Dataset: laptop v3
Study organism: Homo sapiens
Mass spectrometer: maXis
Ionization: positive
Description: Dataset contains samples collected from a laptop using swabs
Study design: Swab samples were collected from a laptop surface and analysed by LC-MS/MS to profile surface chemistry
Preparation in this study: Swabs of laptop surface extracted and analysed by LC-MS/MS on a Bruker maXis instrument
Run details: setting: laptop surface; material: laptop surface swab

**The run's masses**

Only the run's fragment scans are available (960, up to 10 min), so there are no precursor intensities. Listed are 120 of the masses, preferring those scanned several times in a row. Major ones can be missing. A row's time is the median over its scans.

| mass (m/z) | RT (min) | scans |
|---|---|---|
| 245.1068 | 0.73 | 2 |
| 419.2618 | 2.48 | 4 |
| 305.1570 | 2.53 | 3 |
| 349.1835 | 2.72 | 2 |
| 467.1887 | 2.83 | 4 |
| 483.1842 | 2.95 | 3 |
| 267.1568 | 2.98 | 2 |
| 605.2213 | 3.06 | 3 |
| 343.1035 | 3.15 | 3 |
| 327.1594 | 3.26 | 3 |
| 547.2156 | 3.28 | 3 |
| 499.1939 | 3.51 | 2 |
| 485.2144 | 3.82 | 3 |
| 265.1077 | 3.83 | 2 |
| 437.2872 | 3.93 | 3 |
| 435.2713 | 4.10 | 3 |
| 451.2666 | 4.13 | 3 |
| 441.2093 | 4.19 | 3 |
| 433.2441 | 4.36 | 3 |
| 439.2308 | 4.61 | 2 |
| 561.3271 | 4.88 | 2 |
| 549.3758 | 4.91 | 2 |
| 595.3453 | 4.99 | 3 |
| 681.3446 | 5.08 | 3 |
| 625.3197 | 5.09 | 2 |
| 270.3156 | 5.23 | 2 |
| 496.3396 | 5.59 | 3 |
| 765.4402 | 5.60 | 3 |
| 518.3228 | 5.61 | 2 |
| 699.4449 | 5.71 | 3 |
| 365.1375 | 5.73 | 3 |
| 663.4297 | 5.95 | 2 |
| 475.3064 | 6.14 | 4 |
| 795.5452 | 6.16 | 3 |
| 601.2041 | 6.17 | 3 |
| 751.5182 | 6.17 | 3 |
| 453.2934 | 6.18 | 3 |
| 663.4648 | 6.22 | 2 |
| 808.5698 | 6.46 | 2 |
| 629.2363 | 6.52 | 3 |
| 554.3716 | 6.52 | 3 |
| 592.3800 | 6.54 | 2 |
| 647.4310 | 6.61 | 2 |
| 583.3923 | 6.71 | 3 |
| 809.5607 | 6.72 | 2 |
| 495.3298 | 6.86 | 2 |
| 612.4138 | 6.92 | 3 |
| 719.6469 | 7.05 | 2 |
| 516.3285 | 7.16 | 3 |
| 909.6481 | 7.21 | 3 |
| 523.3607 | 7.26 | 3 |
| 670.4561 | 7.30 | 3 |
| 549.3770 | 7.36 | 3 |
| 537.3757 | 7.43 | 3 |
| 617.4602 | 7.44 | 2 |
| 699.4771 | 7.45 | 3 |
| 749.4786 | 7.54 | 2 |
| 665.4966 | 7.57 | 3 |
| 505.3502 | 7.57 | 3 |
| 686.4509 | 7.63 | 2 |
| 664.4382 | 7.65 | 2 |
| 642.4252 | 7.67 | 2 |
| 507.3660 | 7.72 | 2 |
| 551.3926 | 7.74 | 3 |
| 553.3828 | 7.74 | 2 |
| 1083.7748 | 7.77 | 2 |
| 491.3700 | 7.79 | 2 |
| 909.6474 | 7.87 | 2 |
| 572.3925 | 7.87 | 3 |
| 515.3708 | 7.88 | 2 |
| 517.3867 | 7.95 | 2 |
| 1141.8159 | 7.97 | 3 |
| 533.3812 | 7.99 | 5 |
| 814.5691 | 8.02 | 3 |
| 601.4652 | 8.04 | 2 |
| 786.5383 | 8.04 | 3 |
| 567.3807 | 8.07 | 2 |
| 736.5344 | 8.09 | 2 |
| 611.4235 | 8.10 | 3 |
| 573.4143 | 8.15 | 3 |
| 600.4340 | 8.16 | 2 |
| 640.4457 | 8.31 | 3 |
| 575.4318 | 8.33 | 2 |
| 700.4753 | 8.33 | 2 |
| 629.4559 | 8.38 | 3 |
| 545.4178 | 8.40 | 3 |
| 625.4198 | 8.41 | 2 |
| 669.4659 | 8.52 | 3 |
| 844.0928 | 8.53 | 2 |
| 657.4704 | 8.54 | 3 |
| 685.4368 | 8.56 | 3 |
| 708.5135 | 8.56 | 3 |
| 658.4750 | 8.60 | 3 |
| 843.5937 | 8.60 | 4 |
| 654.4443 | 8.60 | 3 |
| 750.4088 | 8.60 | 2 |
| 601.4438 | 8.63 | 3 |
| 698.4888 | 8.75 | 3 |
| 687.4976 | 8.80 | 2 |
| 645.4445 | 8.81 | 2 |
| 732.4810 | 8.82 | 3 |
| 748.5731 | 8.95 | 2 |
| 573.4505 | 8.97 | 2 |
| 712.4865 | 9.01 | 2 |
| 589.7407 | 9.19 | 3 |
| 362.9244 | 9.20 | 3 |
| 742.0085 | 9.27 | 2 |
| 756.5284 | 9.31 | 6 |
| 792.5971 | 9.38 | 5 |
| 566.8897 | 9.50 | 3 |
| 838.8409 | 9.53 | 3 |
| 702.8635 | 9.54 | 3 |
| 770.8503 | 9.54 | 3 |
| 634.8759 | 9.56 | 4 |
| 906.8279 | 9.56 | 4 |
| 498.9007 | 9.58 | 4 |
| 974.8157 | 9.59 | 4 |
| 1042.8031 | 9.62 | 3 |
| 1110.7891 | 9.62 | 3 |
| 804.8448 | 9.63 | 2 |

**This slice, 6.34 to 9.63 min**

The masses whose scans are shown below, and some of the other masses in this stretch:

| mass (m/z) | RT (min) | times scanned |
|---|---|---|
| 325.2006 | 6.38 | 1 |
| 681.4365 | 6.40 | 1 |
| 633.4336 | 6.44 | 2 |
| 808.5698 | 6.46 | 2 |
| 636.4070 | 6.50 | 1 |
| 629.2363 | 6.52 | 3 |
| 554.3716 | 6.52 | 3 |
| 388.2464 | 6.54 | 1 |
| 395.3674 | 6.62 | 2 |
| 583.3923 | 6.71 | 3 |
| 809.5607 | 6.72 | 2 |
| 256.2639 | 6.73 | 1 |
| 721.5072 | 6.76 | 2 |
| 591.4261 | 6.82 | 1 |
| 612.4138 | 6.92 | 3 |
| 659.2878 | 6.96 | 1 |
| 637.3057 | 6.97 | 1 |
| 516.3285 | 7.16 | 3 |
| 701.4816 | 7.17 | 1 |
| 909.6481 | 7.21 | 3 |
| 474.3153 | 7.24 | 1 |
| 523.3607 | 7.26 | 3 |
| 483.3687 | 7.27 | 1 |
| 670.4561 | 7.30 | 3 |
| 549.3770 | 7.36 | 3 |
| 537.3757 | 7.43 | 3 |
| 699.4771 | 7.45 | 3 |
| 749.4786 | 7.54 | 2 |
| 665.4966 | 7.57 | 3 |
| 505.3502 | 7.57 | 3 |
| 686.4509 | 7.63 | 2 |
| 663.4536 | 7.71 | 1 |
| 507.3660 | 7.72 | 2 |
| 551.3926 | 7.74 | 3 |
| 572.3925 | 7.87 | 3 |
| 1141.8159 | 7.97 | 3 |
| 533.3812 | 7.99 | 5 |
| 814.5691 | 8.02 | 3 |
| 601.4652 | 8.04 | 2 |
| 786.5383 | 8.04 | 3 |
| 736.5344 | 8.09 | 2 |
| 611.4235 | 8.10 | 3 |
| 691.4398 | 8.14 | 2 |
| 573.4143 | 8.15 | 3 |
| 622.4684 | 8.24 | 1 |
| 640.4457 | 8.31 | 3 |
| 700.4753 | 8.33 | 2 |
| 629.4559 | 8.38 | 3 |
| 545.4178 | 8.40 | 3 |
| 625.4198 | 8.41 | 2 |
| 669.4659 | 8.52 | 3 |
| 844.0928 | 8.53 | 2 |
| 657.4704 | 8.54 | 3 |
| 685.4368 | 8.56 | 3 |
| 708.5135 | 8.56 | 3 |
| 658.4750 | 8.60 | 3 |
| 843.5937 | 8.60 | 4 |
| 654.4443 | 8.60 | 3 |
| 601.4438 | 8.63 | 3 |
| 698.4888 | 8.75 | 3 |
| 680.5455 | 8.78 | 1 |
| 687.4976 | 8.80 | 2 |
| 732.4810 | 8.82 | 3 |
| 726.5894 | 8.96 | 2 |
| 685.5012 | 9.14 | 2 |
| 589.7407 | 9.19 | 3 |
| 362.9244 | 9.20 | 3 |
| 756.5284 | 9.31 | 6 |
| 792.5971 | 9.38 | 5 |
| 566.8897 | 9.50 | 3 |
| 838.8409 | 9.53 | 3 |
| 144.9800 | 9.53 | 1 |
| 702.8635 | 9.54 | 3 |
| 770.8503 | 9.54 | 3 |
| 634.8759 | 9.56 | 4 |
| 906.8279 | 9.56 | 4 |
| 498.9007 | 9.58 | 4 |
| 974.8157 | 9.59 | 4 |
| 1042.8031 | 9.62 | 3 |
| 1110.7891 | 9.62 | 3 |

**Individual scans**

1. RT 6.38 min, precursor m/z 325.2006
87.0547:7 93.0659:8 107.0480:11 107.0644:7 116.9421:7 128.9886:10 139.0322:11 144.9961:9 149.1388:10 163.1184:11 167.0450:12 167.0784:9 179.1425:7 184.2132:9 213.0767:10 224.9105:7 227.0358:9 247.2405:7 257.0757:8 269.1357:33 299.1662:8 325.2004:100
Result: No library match. No formula scored well. Losses from the precursor: C6H10O4 to 179.1425. Small ions: 149.1388 C5H17N4O+, 87.0547 C3H7N2O+.

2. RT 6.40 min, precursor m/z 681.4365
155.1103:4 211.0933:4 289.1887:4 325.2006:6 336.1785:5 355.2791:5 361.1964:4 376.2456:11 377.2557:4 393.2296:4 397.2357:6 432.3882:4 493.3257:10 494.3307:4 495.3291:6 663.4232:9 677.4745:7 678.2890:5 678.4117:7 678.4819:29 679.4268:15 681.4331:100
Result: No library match. No formula scored well. Losses from the precursor: H2O to 663.4232.

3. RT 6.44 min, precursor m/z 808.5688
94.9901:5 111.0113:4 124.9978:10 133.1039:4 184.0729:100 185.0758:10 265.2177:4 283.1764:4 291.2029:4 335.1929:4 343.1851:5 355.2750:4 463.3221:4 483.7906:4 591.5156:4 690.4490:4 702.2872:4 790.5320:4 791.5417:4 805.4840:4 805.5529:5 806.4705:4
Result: [M+H]+ of C42H82NO11P; a weak lead is CCCCCCCCCCCCCCCC(=O)OCC(COP(=O)([O-])OCC[N+](C)(C)C)OC(=O)CCCCCCCC1OOC(CCCCCCCC)O1 or something close to it. Likely class: Glycerophospholipids.
Peaks: 94.9901 CH4O3P+; 184.0729 C5H15NO4P+; 791.5417 C42H80O11P+ loss of NH3

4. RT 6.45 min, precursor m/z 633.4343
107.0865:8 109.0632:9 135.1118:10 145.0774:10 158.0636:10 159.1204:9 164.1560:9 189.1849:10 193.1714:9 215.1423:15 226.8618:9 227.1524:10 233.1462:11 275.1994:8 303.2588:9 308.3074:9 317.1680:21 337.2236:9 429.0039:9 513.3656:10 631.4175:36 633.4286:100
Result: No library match. No formula scored well. Small ions: 135.1118 C5H15N2O2+, 107.0865 C8H11+.

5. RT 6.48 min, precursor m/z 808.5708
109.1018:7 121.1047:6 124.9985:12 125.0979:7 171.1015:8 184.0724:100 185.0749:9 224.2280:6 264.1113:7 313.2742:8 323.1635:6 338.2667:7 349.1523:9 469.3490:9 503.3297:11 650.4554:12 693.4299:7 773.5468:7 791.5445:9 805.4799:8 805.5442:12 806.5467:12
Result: [M+H]+ of C42H82NO11P; a weak lead is CCCCCCCCCCCCCCCC(=O)OCC(COP(=O)([O-])OCC[N+](C)(C)C)OC(=O)CCCCCCCC1OOC(CCCCCCCC)O1 or something close to it.
Peaks: 109.1018 C8H13+; 171.1015 C9H15O3+; 184.0724 C5H15NO4P+; 313.2742 C19H37O3+; 338.2667 C20H36NO3+; 693.4299 C35H66O11P+; 791.5445 C42H80O11P+ loss of NH3

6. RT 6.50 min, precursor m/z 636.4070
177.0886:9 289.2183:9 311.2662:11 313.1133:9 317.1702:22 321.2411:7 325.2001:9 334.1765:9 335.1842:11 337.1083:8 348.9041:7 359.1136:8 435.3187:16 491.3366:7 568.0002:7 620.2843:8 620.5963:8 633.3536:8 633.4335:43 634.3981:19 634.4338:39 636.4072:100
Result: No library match. No formula scored well.

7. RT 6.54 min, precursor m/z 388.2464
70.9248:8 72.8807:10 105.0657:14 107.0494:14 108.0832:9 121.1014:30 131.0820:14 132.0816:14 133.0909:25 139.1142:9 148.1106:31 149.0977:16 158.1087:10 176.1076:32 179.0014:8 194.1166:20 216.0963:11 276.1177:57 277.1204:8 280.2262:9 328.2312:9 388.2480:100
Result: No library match. No formula scored well. Small ions: 132.0816 C9H10N+, 121.1014 C9H13+, 107.0494 C7H7O+, 105.0657 C3H9N2O2+.

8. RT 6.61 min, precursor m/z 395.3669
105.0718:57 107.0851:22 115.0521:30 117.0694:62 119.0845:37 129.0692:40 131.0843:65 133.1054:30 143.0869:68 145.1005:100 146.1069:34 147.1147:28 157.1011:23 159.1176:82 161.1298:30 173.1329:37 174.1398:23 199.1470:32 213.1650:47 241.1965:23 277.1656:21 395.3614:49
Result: Tentative composition C29H47+.

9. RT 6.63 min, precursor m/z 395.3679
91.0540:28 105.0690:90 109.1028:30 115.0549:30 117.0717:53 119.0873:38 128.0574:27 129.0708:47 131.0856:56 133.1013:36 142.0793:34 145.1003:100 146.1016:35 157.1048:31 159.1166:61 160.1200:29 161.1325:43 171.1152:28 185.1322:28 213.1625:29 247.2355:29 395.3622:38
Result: Ion C29H47+, likely [M+H-2H2O]+ of C29H50O2; structure open.

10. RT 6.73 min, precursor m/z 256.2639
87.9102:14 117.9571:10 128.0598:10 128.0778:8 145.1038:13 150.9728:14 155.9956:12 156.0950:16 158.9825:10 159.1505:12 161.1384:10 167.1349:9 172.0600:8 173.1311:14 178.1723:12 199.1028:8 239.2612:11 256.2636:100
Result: Tentative composition C16H34NO+. A better scan would help confirm this.

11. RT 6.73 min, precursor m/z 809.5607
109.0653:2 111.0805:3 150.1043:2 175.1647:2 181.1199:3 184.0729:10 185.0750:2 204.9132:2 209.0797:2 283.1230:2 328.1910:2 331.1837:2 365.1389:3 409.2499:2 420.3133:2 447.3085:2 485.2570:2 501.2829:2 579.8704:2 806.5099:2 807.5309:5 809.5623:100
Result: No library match. No formula scored well. Small ions: 109.0653 C7H9O+.

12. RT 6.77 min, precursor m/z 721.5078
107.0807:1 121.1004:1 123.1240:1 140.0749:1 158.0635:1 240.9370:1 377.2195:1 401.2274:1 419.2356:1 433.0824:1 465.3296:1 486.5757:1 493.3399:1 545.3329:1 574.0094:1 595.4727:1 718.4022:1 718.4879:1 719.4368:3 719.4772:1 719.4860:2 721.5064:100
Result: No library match. No formula scored well. Small ions: 121.1004 C9H13+, 107.0807 C3H11N2O2+.

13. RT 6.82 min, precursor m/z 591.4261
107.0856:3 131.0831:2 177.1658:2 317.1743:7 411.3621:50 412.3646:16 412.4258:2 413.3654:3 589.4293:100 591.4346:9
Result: Tentative composition C35H59O7+. Some main peaks are unassigned, so the spectrum may be mixed.

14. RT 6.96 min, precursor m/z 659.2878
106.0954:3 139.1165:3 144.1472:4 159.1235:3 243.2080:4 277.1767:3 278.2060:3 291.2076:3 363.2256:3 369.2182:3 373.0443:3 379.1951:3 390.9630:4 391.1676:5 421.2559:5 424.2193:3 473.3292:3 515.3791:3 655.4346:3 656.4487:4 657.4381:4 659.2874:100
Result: Tentative composition C33H50NaO8P2+. Another ion of the same compound would help confirm this.

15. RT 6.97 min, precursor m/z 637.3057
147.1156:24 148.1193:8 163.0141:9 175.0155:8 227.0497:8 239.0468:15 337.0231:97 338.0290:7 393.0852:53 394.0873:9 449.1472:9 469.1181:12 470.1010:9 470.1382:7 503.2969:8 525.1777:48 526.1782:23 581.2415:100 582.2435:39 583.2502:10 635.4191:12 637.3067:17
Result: Tentative composition C33H51O8P2+.
Structure candidates for C33H50O8P2 [M+H]+, most likely first: 0.47 CC(C)(C)c1ccc(OP2(=O)OCC3(CO2)COP(=O)(Oc2ccc(C(C)(C)C)cc2C(C)(C)C)OC3)c(C(C)(C)C)c1; 0.53 none of these
Peaks: 175.0155 C6H8O4P+; 239.0468 C11H12O4P+; 337.0231 C11H15O8P2+; 393.0852 C15H23O8P2+; 449.1472 C19H31O8P2+; 469.1181 C21H27O8P2+; 525.1777 C25H35O8P2+; 581.2415 C29H43O8P2+ loss of C4H8; 637.3067 precursor

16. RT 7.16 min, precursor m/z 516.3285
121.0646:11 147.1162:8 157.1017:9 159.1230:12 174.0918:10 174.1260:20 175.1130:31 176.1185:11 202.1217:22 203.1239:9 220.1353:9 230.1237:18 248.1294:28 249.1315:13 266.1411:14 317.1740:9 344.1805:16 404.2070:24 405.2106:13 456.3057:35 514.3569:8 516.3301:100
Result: Tentative composition C28H47NNaO6+. A better scan would help confirm this.

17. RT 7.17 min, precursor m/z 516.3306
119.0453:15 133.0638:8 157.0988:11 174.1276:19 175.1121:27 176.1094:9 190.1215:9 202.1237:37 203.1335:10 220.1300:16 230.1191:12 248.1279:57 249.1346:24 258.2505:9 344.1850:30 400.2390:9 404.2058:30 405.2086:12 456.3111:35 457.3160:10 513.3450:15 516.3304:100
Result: Ion C28H47NNaO6+, likely [M+Na]+ of C28H47NO6; structure open. A better scan would help confirm this.
Peaks: 133.0638 C9H9O+; 174.1276 C12H16N+; 175.1121 C12H15O+; 190.1215 C12H16NO+; 202.1237 C13H16NO+; 220.1300 C11H19NNaO2+; 248.1279 C14H18NO3+; 249.1346 C11H21O6+; 344.1850 C18H27NNaO4+; 404.2058 C20H31NNaO6+; 516.3304 precursor

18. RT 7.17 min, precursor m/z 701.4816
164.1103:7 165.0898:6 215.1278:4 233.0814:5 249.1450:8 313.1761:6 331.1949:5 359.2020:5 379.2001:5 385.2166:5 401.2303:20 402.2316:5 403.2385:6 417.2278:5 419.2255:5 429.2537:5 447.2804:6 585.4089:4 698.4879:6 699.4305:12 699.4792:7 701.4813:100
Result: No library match. No formula scored well.

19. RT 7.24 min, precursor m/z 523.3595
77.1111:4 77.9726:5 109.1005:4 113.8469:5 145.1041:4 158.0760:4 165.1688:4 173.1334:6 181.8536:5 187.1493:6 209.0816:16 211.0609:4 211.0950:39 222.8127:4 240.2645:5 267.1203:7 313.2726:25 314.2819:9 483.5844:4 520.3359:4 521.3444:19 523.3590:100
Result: Tentative composition C28H52NaO7+.
Peaks: 109.1005 C8H13+; 173.1334 C13H17+; 209.0816 C11H13O4+; 211.0609 C10H11O5+; 267.1203 C12H20NaO5+; 313.2726 C19H37O3+; 523.3590 precursor

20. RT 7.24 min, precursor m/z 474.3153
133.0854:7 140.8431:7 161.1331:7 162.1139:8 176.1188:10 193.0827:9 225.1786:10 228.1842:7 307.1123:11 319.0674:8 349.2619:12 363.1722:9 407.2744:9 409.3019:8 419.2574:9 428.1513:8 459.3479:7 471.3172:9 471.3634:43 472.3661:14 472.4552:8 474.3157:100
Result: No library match. No formula scored well. Small ions: 161.1331 C12H17+.

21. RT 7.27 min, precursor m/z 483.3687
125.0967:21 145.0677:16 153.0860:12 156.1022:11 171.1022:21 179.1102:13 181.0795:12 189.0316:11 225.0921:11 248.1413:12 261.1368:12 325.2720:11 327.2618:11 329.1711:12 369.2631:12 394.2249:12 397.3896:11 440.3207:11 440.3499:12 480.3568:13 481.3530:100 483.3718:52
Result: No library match. No formula scored well. Small ions: 171.1022 C9H15O3+, 156.1022 C8H14NO2+, 125.0967 C8H13O+.

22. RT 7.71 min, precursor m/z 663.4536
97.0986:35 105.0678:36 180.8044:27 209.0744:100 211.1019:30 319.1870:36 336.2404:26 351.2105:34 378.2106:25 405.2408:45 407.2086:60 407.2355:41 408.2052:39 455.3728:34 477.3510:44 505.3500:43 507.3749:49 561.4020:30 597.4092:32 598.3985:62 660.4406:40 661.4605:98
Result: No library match. No formula scored well.

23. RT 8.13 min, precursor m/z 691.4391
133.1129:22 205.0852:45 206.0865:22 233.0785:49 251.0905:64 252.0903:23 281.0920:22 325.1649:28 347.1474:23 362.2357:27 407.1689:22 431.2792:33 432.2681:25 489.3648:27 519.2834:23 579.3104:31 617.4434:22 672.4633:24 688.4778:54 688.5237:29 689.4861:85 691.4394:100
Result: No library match. No formula scored well.

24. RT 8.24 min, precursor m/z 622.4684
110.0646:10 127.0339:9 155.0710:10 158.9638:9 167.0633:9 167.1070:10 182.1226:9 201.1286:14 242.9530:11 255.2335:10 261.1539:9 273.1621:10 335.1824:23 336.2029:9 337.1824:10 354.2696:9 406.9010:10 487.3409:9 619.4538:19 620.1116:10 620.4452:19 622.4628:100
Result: Tentative composition C36H64NO7+.

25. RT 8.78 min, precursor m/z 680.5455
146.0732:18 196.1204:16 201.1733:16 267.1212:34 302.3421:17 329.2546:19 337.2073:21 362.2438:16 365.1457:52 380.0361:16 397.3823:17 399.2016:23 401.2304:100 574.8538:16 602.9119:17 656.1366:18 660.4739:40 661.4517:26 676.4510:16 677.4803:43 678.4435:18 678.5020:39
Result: Tentative composition C40H74NO7+. Some main peaks are unassigned, so the spectrum may be mixed.

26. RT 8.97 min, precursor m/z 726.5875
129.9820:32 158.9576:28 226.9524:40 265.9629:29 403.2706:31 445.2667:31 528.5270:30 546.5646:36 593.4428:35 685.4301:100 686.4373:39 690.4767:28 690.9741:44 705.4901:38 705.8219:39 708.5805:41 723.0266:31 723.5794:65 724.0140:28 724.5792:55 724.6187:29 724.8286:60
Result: Tentative composition C42H80NO8+. Some main peaks are unassigned, so the spectrum may be mixed.

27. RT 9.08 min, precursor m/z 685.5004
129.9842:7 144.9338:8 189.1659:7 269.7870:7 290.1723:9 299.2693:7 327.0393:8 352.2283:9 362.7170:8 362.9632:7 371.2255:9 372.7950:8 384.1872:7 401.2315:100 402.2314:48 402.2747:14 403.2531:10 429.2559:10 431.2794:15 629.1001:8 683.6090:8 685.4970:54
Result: Tentative composition C40H70NaO7+.
Peaks: 401.2315 C22H34NaO5+; 685.4970 precursor

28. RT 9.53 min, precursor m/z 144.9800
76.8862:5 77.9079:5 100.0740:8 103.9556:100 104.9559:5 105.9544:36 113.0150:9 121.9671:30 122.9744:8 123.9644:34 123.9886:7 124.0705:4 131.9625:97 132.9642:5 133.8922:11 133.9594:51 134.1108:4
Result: Reads as inorganic or metal-containing ion.

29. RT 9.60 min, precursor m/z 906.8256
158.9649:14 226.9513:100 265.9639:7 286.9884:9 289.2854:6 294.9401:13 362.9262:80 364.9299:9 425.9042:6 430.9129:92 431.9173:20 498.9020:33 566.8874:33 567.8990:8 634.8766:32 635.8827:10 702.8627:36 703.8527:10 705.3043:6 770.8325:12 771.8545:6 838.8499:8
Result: Reads as salt cluster ion.

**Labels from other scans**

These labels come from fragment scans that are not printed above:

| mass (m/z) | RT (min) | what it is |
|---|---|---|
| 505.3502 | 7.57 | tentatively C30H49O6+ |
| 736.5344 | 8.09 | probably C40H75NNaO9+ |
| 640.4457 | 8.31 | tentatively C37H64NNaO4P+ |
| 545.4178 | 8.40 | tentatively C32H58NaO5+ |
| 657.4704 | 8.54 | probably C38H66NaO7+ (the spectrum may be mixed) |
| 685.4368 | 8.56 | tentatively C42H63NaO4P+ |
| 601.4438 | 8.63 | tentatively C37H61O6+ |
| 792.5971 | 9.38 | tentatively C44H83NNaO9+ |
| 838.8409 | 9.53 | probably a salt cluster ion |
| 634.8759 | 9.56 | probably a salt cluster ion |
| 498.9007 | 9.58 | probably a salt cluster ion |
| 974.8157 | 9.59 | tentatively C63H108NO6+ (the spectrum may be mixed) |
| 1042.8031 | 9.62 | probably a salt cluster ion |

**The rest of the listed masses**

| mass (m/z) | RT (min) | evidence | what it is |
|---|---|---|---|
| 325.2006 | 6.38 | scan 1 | unknown |
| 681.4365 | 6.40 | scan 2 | unknown |
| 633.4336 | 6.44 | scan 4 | unknown |
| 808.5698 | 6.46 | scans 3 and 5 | tentatively CCCCCCCCCCCCCCCC(=O)OCC(COP(=O)([O-])OCC[N+](C)(C)C)OC(=O)CCCCCCCC1OOC(CCCCCCCC)O1 or an isomer, C42H82NO11P [M+H]+ |
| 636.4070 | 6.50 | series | likely a PEG-type polymer or detergent, in a series with steps of C2H4O |
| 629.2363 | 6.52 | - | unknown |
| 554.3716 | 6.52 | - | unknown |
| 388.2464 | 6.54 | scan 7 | unknown |
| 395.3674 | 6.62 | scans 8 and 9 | probably C29H50O2 [M+H-2H2O]+ |
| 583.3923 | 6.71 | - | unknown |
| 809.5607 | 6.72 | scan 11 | unknown |
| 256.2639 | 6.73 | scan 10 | tentatively C16H34NO+ |
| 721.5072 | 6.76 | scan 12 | unknown |
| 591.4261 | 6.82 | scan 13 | tentatively C35H59O7+ (the spectrum may be mixed) |
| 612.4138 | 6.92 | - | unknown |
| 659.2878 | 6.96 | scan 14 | tentatively C33H50NaO8P2+ |
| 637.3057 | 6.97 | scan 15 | tentatively C33H51O8P2+ |
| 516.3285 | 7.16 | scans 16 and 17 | probably C28H47NO6 [M+Na]+ |
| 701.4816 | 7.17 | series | likely a PEG-type polymer or detergent, in a series with steps of C2H4O |
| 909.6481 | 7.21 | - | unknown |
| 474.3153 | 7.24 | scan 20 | unknown |
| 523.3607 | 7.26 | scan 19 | tentatively C28H52NaO7+ |
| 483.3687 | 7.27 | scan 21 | unknown |
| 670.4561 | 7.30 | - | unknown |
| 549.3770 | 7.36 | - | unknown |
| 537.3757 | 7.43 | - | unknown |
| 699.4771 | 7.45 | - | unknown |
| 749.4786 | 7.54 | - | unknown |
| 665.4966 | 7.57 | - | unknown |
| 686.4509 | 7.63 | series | likely a PEG-type polymer or detergent, in a series with steps of C2H4O |
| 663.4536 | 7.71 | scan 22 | unknown |
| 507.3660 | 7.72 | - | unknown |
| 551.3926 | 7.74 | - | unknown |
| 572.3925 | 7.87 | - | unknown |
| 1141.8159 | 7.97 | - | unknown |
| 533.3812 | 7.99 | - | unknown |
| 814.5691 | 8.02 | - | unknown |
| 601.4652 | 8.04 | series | likely a PEG-type polymer or detergent, in a series with steps of C2H4O |
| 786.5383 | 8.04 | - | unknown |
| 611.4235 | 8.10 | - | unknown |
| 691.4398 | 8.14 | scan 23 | unknown |
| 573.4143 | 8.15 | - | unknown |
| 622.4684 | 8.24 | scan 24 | tentatively C36H64NO7+ |
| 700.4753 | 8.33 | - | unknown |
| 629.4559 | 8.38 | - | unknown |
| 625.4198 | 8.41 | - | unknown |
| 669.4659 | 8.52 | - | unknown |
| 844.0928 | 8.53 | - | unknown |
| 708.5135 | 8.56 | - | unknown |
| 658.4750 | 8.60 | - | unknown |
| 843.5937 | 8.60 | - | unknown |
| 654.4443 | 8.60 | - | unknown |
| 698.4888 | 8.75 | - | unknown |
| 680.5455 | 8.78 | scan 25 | tentatively C40H74NO7+ (the spectrum may be mixed) |
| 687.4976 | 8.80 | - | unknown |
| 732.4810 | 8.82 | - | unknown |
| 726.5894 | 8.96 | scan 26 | tentatively C42H80NO8+ (the spectrum may be mixed) |
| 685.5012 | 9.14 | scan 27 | tentatively C40H70NaO7+ |
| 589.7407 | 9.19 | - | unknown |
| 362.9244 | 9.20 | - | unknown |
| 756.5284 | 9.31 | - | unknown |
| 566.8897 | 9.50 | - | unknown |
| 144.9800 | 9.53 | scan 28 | probably an inorganic or metal-containing ion |
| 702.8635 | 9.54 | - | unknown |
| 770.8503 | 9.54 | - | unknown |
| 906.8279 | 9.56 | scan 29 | probably a salt cluster ion |
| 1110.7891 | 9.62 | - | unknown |